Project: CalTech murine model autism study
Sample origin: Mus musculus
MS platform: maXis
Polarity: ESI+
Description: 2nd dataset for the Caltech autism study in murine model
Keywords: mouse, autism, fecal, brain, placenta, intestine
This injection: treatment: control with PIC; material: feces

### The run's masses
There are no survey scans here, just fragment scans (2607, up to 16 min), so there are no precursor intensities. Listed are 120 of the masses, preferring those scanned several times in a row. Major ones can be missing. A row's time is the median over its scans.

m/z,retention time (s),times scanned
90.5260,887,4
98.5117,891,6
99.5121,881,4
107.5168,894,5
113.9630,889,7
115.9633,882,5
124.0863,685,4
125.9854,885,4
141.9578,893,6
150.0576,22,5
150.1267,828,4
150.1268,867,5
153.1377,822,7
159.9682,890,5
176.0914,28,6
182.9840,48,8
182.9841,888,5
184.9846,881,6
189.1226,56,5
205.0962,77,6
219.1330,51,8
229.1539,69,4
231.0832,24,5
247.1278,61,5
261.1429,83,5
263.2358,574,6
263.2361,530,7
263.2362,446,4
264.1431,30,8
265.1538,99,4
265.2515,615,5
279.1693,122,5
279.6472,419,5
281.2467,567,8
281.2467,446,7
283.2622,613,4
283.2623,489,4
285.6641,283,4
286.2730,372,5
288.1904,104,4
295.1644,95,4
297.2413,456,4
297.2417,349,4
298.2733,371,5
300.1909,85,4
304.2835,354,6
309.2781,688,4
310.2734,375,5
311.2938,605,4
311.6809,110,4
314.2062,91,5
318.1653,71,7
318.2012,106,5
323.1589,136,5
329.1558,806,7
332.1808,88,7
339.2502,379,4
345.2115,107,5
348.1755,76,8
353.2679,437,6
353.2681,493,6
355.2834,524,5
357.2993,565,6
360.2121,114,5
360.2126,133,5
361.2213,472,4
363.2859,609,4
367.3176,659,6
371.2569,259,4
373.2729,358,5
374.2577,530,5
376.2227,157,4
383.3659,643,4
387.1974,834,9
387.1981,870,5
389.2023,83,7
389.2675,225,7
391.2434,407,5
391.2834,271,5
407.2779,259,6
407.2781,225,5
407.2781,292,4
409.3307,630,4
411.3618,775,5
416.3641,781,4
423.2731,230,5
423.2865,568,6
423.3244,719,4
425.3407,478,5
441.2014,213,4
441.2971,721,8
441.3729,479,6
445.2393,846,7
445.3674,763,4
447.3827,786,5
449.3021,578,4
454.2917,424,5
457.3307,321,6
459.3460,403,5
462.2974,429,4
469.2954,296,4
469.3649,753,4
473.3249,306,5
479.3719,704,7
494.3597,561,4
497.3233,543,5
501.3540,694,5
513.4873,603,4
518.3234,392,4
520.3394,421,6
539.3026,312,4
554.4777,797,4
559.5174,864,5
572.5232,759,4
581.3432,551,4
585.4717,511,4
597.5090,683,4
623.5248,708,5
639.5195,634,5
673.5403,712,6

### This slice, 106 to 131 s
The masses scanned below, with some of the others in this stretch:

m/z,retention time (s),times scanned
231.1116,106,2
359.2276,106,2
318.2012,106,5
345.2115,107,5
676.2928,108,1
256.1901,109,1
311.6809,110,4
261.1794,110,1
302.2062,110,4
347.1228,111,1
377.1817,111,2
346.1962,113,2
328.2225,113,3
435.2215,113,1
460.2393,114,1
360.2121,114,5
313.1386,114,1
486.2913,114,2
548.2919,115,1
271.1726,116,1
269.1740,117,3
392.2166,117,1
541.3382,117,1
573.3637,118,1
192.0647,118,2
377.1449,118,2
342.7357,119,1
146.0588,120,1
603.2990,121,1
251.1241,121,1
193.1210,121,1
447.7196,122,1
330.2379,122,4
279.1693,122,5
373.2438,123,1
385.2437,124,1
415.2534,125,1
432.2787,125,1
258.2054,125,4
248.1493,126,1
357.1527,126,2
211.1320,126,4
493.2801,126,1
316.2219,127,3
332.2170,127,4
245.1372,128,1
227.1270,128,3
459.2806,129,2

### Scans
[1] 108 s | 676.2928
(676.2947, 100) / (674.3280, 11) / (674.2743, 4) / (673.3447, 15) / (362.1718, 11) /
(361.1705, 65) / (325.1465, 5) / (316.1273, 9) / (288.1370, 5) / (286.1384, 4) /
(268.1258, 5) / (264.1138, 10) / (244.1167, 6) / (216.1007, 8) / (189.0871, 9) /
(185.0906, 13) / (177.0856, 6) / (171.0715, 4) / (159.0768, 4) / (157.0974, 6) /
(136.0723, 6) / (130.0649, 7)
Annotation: Low-mass fragments fit 130.0649 C9H8N+. No confident formula. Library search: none.

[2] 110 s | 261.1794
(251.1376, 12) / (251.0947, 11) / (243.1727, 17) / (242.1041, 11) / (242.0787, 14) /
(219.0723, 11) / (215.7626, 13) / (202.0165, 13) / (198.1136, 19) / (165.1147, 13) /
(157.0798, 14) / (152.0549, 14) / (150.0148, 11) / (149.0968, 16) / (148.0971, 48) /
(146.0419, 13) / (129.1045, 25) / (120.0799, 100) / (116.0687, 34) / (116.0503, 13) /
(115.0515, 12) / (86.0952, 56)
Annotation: No confident formula. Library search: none.

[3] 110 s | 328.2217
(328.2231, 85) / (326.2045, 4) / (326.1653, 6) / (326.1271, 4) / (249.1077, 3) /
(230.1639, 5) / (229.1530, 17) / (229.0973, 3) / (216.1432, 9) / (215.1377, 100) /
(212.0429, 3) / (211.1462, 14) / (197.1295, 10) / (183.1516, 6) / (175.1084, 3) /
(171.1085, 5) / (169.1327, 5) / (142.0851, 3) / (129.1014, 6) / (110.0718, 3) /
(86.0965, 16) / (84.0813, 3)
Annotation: C16H30N3O4+; most likely C16H29N3O4 as [M+H]+. No structure assigned. (p = 0.94).
Possible structures for C16H29N3O4 [M+H]+ (probability): Ile-Pro-Val, CCC(C)C(N)C(=O)N1CCCC1C(=O)NC(C(=O)O)C(C)C (0.45); Leu-Pro-Val, CC(C)CC(N)C(=O)N1CCCC1C(=O)NC(C(=O)O)C(C)C (0.07); something else (0.48)
Peaks: 86.0965: C5H12N+; 129.1014: C6H13N2O+ (loss of C10H17NO3); 169.1327: C9H17N2O+ (loss of C7H13NO3); 215.1377: C10H19N2O3+ (loss of C6H11NO); 229.1530: C11H21N2O3+ (loss of C5H9NO); 230.1639: C14H20N3+; 328.2231: precursor

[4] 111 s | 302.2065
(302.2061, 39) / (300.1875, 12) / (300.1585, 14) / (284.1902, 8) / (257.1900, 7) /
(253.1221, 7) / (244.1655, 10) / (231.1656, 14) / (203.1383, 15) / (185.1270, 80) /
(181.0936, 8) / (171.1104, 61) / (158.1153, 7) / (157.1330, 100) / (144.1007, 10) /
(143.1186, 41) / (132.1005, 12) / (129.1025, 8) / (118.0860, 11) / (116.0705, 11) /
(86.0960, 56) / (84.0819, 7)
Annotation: C14H28N3O4+; most likely C14H27N3O4 as [M+H]+. No structure assigned. (p = 0.95).
Possible structures for C14H27N3O4 [M+H]+ (probability): Ala-Leu-Val, CC(C)CC(NC(=O)C(C)N)C(=O)NC(C(=O)O)C(C)C (0.17); Ala-Ile-Val, CCC(C)C(NC(=O)C(C)N)C(=O)NC(C(=O)O)C(C)C (0.09); Ala-Val-Leu, CC(C)CC(NC(=O)C(NC(=O)C(C)N)C(C)C)C(=O)O (0.03); something else (0.71)
Peaks: 86.0960: C5H12N+; 116.0705: C5H10NO2+ (loss of C9H18N2O2); 118.0860: C5H12NO2+ (loss of C9H16N2O2); 129.1025: C6H13N2O+ (loss of C8H15NO3); 132.1005: C6H14NO2+ (loss of C8H14N2O2); 144.1007: C7H14NO2+ (loss of C7H14N2O2); 157.1330: C8H17N2O+ (loss of C6H11NO3); 185.1270: C9H17N2O2+ (loss of C5H11NO2); 203.1383: C9H19N2O3+ (loss of C5H9NO); 302.2061: precursor

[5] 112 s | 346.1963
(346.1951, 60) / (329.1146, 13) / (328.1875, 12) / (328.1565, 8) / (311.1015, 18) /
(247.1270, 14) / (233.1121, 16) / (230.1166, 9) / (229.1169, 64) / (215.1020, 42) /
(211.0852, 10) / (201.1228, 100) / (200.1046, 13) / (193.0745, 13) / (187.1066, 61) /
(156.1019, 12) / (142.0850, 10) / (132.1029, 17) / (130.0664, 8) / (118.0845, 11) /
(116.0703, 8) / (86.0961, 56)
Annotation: C15H28N3O6+; most likely C15H27N3O6 as [M+H]+. No structure assigned. (p = 0.92).
Peaks: 86.0961: C5H12N+; 116.0703: C5H10NO2+; 142.0850: C7H12NO2+; 156.1019: C8H14NO2+ (loss of C7H14N2O4); 187.1066: C8H15N2O3+ (loss of C7H13NO3); 201.1228: C9H17N2O3+ (loss of C6H11NO3); 215.1020: C9H15N2O4+ (loss of C6H13NO2); 229.1169: C10H17N2O4+ (loss of C5H11NO2); 230.1166: C14H16NO2+; 233.1121: C9H17N2O5+ (loss of C6H11NO); 247.1270: C10H19N2O5+ (loss of C5H9NO); 346.1951: precursor

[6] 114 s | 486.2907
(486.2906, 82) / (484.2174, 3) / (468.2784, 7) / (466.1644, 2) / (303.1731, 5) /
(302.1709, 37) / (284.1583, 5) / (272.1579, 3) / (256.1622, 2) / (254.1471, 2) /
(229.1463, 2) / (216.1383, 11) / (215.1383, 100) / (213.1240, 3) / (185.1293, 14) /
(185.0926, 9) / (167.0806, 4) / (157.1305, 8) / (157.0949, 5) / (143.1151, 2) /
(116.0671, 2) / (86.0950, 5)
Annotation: C22H40N5O7+; most likely C22H39N5O7 as [M+H]+. No structure assigned. (p = 0.98). Likely class: Polypeptides.
Possible structures for C22H39N5O7 [M+H]+ (probability): CC(C)CC(N)C(=O)NC(C)C(=O)NC(CO)C(=O)N1CCCC1C(=O)NC(C(=O)O)C(C)C (in silico) (0.09); CC(C)CC(NC(=O)C(C)N)C(=O)NC(CO)C(=O)N1CCCC1C(=O)NC(C(=O)O)C(C)C (in silico) (0.03); something else (0.88)
Peaks: 215.1383: C10H19N2O3+; 284.1583: C13H22N3O4+; 468.2784: C22H38N5O6+ (loss of H2O); 486.2906: precursor

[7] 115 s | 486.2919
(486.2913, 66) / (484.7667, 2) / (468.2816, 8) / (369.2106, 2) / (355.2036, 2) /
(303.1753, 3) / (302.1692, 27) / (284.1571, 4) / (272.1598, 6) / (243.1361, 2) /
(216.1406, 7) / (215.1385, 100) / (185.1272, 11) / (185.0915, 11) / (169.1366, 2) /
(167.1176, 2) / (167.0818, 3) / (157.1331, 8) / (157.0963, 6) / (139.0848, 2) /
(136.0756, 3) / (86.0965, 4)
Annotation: C22H40N5O7+; most likely C22H39N5O7 as [M+H]+. No structure assigned. (p = 0.98).
Possible structures for C22H39N5O7 [M+H]+ (probability): CC(C)CC(N)C(=O)NC(C)C(=O)NC(CO)C(=O)N1CCCC1C(=O)NC(C(=O)O)C(C)C (in silico) (0.09); CC(C)CC(NC(=O)C(C)N)C(=O)NC(CO)C(=O)N1CCCC1C(=O)NC(C(=O)O)C(C)C (in silico) (0.03); something else (0.88)
Peaks: 86.0965: C5H12N+; 157.0963: C7H13N2O2+; 157.1331: C8H17N2O+; 185.0915: C8H13N2O3+; 185.1272: C9H17N2O2+; 215.1385: C10H19N2O3+; 272.1598: C12H22N3O4+; 302.1692: C13H24N3O5+ (loss of C9H16N2O2); 468.2816: C22H38N5O6+ (loss of H2O); 486.2913: precursor

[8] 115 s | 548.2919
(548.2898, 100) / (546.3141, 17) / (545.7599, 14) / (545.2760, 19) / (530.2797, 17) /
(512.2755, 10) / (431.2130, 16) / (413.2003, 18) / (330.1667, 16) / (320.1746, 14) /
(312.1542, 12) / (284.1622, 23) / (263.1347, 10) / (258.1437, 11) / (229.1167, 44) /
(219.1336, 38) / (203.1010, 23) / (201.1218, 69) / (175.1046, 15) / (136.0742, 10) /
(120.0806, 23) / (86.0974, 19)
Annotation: Losses from the precursor: H2O to 530.2797. Low-mass fragments fit 120.0806 C8H10N+. No confident formula. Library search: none.

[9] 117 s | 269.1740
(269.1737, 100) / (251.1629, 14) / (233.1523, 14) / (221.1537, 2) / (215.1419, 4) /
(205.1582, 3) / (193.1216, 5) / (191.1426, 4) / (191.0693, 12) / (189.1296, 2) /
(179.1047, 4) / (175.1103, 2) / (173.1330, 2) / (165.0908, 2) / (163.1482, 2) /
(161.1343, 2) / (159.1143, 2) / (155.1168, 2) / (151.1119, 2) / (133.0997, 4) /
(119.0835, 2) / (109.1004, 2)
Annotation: C15H25O4+; most likely C15H24O4 as [M+H]+. No structure assigned. (p = 0.95).
Peaks: 109.1004: C8H13+ (loss of C7H12O4); 133.0997: C10H13+ (loss of C5H12O4); 151.1119: C10H15O+ (loss of C5H10O3); 163.1482: C12H19+ (loss of C3H6O4); 165.0908: C10H13O2+ (loss of C5H12O2); 175.1103: C12H15O+; 191.1426: C13H19O+ (loss of C2H6O3); 193.1216: C12H17O2+ (loss of C3H8O2); 205.1582: C14H21O+ (loss of CH2O2 + H2O); 215.1419: C15H19O+ (loss of 3 H2O); 233.1523: C15H21O2+ (loss of 2 H2O); 251.1629: C15H23O3+ (loss of H2O); 269.1737: precursor

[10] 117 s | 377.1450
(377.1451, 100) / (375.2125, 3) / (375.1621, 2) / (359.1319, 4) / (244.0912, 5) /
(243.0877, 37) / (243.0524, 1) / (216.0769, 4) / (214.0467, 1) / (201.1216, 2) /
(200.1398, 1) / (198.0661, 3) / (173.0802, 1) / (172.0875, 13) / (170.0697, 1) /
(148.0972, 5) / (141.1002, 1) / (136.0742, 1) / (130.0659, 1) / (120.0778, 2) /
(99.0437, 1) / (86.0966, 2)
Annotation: [M+H]+ of C17H20N4O6. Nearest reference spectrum Riboflavin, Cc1cc2nc3c(O)nc(=O)nc-3n(CC(O)C(O)C(O)CO)c2cc1C; the fit is partial, so an isomer is as likely.
Peaks: 99.0437: C5H7O2+; 172.0875: C12H12O+•; 198.0661: C11H8N3O+ (loss of C6H13NO5); 243.0877: C14H13NO3+•; 359.1319: C17H19N4O5+ (loss of H2O); 377.1451: precursor

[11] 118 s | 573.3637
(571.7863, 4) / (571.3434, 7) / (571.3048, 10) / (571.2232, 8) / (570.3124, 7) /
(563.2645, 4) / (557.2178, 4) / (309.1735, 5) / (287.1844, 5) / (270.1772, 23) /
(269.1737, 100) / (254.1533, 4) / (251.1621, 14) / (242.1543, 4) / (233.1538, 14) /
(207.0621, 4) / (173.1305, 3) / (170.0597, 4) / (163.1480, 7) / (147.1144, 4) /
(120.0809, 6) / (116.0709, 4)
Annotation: Low-mass fragments fit 163.1480 C12H19+, 120.0809 C8H10N+. No confident formula. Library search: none.

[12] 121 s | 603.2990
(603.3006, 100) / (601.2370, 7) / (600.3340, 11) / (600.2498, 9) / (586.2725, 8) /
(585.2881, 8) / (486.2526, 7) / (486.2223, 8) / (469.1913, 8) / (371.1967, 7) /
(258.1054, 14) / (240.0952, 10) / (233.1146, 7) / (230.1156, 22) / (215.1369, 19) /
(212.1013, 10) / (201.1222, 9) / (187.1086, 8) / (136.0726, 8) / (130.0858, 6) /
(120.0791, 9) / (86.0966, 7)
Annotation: Losses from the precursor: NH3 to 586.2725, H2O to 585.2881. Low-mass fragments fit 130.0858 C6H12NO2+, 86.0966 C5H12N+. Ranked ion formulas (unconfirmed): C34H43N4O4S+ 0.19. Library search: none.

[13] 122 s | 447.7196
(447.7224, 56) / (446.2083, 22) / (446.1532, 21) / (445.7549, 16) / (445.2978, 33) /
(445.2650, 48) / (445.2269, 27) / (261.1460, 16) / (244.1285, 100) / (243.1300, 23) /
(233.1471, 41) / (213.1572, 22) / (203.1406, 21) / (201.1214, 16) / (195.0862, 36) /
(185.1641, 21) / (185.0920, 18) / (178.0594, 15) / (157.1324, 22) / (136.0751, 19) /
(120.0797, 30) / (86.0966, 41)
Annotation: Low-mass fragments fit 136.0751 C8H10NO+, 120.0797 C8H10N+, 86.0966 C5H12N+. No confident formula. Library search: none.

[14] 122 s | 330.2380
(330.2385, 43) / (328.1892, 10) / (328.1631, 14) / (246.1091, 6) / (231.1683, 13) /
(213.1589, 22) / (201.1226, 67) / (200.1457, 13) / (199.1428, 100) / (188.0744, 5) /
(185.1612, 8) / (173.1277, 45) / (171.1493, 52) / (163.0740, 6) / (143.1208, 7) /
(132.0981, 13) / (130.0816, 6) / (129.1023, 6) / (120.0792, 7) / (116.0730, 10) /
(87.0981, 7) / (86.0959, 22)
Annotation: C16H32N3O4+; most likely C16H31N3O4 as [M+H]+. No structure assigned. (p = 0.95).
Possible structures for C16H31N3O4 [M+H]+ (probability): Val-Val-Ile, CCC(C)C(NC(=O)C(NC(=O)C(N)C(C)C)C(C)C)C(=O)O (0.16); Val-Val-Leu, CC(C)CC(NC(=O)C(NC(=O)C(N)C(C)C)C(C)C)C(=O)O (0.12); something else (0.72)
Peaks: 86.0959: C5H12N+; 120.0792: C8H10N+; 129.1023: C6H13N2O+; 163.0740: C10H11O2+; 171.1493: C9H19N2O+ (loss of C7H13NO3); 173.1277: C8H17N2O2+ (loss of C8H15NO2); 199.1428: C10H19N2O2+ (loss of C6H13NO2); 201.1226: C9H17N2O3+ (loss of C7H15NO); 213.1589: C11H21N2O2+ (loss of C5H11NO2); 231.1683: C11H23N2O3+ (loss of C5H9NO); 330.2385: precursor

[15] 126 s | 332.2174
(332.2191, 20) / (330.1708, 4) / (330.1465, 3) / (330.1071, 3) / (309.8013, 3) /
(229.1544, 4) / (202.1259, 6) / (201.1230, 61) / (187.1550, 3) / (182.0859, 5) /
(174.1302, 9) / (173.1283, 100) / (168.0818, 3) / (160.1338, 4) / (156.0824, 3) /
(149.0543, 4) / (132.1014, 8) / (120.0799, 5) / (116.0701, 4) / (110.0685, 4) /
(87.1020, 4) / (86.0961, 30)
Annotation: C15H30N3O5+; most likely C15H29N3O5 as [M+H]+. No structure assigned. (p = 0.95). Likely class: Carboxylic acids and derivatives.
Possible structures for C15H29N3O5 [M+H]+ (probability): Ser-Leu-Leu, CC(C)CC(NC(=O)C(CC(C)C)NC(=O)C(N)CO)C(=O)O (0.23); Ser-Leu-Ile, CCC(C)C(NC(=O)C(CC(C)C)NC(=O)C(N)CO)C(=O)O (0.09); Ser-Ile-Leu, CCC(C)C(NC(=O)C(N)CO)C(=O)NC(CC(C)C)C(=O)O (0.07); Ser-Ile-Ile, CCC(C)C(NC(=O)C(NC(=O)C(N)CO)C(C)CC)C(=O)O (0.05); something else (0.56)
Peaks: 86.0961: C5H12N+; 120.0799: C8H10N+; 132.1014: C6H14NO2+; 173.1283: C8H17N2O2+ (loss of C7H13NO3); 201.1230: C9H17N2O3+ (loss of C6H13NO2); 332.2191: precursor

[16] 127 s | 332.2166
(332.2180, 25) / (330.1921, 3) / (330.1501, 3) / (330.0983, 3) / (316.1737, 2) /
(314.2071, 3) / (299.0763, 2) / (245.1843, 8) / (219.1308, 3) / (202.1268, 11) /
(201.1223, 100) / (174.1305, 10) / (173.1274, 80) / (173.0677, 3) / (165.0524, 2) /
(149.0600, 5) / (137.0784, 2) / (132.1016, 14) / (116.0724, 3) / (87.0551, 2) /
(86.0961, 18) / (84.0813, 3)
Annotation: C15H30N3O5+; most likely C15H29N3O5 as [M+H]+. No structure assigned. (p = 0.98). Likely class: Carboxylic acids and derivatives.
Possible structures for C15H29N3O5 [M+H]+ (probability): Ser-Leu-Leu, CC(C)CC(NC(=O)C(CC(C)C)NC(=O)C(N)CO)C(=O)O (0.23); Ser-Leu-Ile, CCC(C)C(NC(=O)C(CC(C)C)NC(=O)C(N)CO)C(=O)O (0.09); Ser-Ile-Leu, CCC(C)C(NC(=O)C(N)CO)C(=O)NC(CC(C)C)C(=O)O (0.07); Ser-Ile-Ile, CCC(C)C(NC(=O)C(NC(=O)C(N)CO)C(C)CC)C(=O)O (0.05); something else (0.56)
Peaks: 86.0961: C5H12N+; 132.1016: C6H14NO2+; 173.1274: C8H17N2O2+ (loss of C7H13NO3); 201.1223: C9H17N2O3+ (loss of C6H13NO2); 245.1843: C12H25N2O3+ (loss of C3H5NO2); 332.2180: precursor

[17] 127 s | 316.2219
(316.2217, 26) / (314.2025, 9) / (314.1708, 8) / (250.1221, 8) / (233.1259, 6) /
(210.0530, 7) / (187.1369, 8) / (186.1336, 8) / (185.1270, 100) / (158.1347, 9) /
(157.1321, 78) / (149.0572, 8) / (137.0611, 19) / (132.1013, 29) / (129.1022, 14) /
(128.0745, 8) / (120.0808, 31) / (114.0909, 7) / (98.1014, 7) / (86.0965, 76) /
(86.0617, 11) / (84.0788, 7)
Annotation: C15H30N3O4+; most likely C15H29N3O4 as [M+H]+. No structure assigned. (p = 0.95).
Peaks: 86.0965: C5H12N+; 114.0909: C6H12NO+; 120.0808: C8H10N+; 129.1022: C6H13N2O+ (loss of C9H17NO3); 132.1013: C6H14NO2+ (loss of C9H16N2O2); 157.1321: C8H17N2O+ (loss of C7H13NO3); 185.1270: C9H17N2O2+ (loss of C6H13NO2); 316.2217: precursor

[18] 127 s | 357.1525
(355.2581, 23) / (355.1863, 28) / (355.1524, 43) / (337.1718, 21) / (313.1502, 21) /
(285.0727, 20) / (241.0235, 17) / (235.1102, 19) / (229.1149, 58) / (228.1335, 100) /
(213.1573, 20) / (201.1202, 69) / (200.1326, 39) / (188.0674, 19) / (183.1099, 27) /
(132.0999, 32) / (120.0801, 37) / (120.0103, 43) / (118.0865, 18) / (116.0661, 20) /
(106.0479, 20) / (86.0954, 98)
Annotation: Low-mass fragments fit 120.0801 C8H10N+, 86.0954 C5H12N+. No confident formula. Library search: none.

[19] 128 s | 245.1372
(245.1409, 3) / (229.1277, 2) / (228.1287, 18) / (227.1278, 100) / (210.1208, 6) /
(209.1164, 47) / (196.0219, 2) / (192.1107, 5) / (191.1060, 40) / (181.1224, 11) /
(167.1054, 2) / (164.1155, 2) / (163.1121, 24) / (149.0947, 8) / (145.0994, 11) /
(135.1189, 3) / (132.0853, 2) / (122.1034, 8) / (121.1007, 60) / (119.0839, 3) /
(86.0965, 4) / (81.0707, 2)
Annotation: C12H21O5+; most likely C12H20O5 as [M+H]+. No structure assigned. (p = 0.96).
Peaks: 121.1007: C9H13+ (loss of C3H8O5); 149.0947: C10H13O+; 181.1224: C11H17O2+ (loss of CH2O2 + H2O); 191.1060: C12H15O2+ (loss of 3 H2O); 209.1164: C12H17O3+ (loss of 2 H2O); 227.1278: C12H19O4+ (loss of H2O)

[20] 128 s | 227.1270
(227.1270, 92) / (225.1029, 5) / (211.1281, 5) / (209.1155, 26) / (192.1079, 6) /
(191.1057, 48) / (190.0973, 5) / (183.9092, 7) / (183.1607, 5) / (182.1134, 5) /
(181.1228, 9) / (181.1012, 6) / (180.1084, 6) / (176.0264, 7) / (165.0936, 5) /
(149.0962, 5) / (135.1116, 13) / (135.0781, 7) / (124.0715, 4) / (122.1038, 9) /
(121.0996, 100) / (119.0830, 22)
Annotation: Elutes with scan 19, and together they fit one molecule, C12H20O5, as [M+H]+ there and [M+H-H2O]+ here. So this ion is probably C12H19O4+.
Possible structures for C12H18O4 [M+H]+ (probability): 3,7-Dimethyl-2E,6E-decadien-1,10-dioic acid, CC(=CC(=O)O)CCC=C(C)CCC(=O)O (0.08); 3,7-dimethyldeca-2,7-dienedioic acid, CC(=CCC(=O)O)CCCC(C)=CC(=O)O (0.03); something else (0.89)
Peaks: 121.0996: C9H13+ (loss of C3H6O4); 149.0962: C10H13O+ (loss of C2H6O3); 191.1057: C12H15O2+ (loss of 2 H2O); 209.1155: C12H17O3+ (loss of H2O); 227.1270: precursor

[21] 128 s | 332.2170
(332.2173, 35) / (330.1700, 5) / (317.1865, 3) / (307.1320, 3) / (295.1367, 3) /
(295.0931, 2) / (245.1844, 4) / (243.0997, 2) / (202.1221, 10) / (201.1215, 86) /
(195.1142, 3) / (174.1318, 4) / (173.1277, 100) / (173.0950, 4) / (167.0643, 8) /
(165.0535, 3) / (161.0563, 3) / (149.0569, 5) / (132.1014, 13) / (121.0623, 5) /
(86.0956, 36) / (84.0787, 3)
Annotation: C15H30N3O5+; most likely C15H29N3O5 as [M+H]+. No structure assigned. (p = 0.96). Likely class: Carboxylic acids and derivatives.
Possible structures for C15H29N3O5 [M+H]+ (probability): Ser-Leu-Leu, CC(C)CC(NC(=O)C(CC(C)C)NC(=O)C(N)CO)C(=O)O (0.23); Ser-Leu-Ile, CCC(C)C(NC(=O)C(CC(C)C)NC(=O)C(N)CO)C(=O)O (0.09); Ser-Ile-Leu, CCC(C)C(NC(=O)C(N)CO)C(=O)NC(CC(C)C)C(=O)O (0.07); Ser-Ile-Ile, CCC(C)C(NC(=O)C(NC(=O)C(N)CO)C(C)CC)C(=O)O (0.05); something else (0.56)
Peaks: 86.0956: C5H12N+; 132.1014: C6H14NO2+; 173.0950: C12H13O+; 173.1277: C8H17N2O2+ (loss of C7H13NO3); 201.1215: C9H17N2O3+ (loss of C6H13NO2); 245.1844: C12H25N2O3+ (loss of C3H5NO2); 332.2173: precursor

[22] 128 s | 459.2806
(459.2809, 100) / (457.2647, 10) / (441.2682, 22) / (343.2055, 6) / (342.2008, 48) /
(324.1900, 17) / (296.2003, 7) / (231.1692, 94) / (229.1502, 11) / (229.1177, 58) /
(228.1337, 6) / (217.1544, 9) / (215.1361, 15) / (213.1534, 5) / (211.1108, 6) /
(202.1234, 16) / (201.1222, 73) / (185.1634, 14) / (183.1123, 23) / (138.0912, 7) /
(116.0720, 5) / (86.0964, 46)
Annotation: C21H39N4O7+; most likely C21H38N4O7 as [M+H]+. No structure assigned. (p = 0.98).
Peaks: 86.0964: C5H12N+; 138.0912: C8H12NO+; 183.1123: C9H15N2O2+; 185.1634: C10H21N2O+; 201.1222: C9H17N2O3+; 211.1108: C15H15O+; 217.1544: C10H21N2O3+; 228.1337: C10H18N3O3+; 229.1177: C10H17N2O4+; 231.1692: C11H23N2O3+; 296.2003: C20H26NO+; 324.1900: C16H26N3O4+ (loss of C5H13NO3); 342.2008: C16H28N3O5+ (loss of C5H11NO2); 441.2682: C21H37N4O6+ (loss of H2O); 459.2809: precursor

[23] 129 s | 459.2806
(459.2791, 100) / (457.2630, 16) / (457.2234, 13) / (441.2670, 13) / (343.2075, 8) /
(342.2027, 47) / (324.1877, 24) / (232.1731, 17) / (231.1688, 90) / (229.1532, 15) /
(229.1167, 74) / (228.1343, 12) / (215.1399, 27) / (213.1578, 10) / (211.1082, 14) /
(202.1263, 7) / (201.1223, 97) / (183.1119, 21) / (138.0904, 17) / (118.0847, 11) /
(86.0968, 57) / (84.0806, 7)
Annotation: C21H39N4O7+; most likely C21H38N4O7 as [M+H]+. No structure assigned. (p = 0.97).
Peaks: 84.0806: C5H10N+; 86.0968: C5H12N+; 138.0904: C8H12NO+; 183.1119: C9H15N2O2+; 201.1223: C9H17N2O3+; 213.1578: C11H21N2O2+; 215.1399: C13H17N3+•; 229.1167: C10H17N2O4+; 229.1532: C11H21N2O3+; 231.1688: C11H23N2O3+; 441.2670: C21H37N4O6+ (loss of H2O); 459.2791: precursor

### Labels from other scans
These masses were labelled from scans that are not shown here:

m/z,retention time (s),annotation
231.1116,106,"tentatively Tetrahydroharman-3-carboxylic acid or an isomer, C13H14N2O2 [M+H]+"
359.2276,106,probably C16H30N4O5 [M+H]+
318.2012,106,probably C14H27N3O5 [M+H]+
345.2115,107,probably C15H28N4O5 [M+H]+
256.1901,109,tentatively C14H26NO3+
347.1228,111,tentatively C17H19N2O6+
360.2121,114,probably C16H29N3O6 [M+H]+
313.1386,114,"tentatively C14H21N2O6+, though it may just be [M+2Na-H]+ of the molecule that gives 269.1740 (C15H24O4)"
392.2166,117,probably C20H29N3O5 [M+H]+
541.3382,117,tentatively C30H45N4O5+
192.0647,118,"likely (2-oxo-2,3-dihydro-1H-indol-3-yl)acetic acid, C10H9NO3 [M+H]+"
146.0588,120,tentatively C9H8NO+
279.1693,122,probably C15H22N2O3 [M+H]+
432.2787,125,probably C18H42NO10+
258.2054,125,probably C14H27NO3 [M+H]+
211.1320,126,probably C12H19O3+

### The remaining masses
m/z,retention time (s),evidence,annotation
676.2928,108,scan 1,unknown
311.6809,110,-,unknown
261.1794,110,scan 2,unknown
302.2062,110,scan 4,probably C14H27N3O4 [M+H]+
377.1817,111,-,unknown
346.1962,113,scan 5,probably C15H27N3O6 [M+H]+
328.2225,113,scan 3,probably C16H29N3O4 [M+H]+
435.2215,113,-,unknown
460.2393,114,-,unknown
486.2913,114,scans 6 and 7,probably C22H39N5O7 [M+H]+
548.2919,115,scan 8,unknown
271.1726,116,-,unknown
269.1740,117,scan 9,probably C15H24O4 [M+H]+
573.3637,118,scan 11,unknown
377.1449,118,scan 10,"tentatively Riboflavin or an isomer, C17H20N4O6 [M+H]+"
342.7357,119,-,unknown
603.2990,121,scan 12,unknown
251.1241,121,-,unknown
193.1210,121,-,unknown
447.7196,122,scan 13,unknown
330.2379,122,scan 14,probably C16H31N3O4 [M+H]+
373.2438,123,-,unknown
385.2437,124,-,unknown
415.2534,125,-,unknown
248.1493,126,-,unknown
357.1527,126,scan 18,unknown
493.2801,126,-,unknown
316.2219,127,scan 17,probably C15H29N3O4 [M+H]+
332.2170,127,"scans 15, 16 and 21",probably C15H29N3O5 [M+H]+
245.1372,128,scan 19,probably C12H20O5 [M+H]+
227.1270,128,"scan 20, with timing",probably [M+H-H2O]+ of the molecule that gives 245.1372 (C12H20O5)
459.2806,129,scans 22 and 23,probably C21H38N4O7 [M+H]+

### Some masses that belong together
- At 128 s, 2 masses probably come from one molecule, C12H20O5: 245.1372 [M+H]+ and 227.1270 [M+H-H2O]+.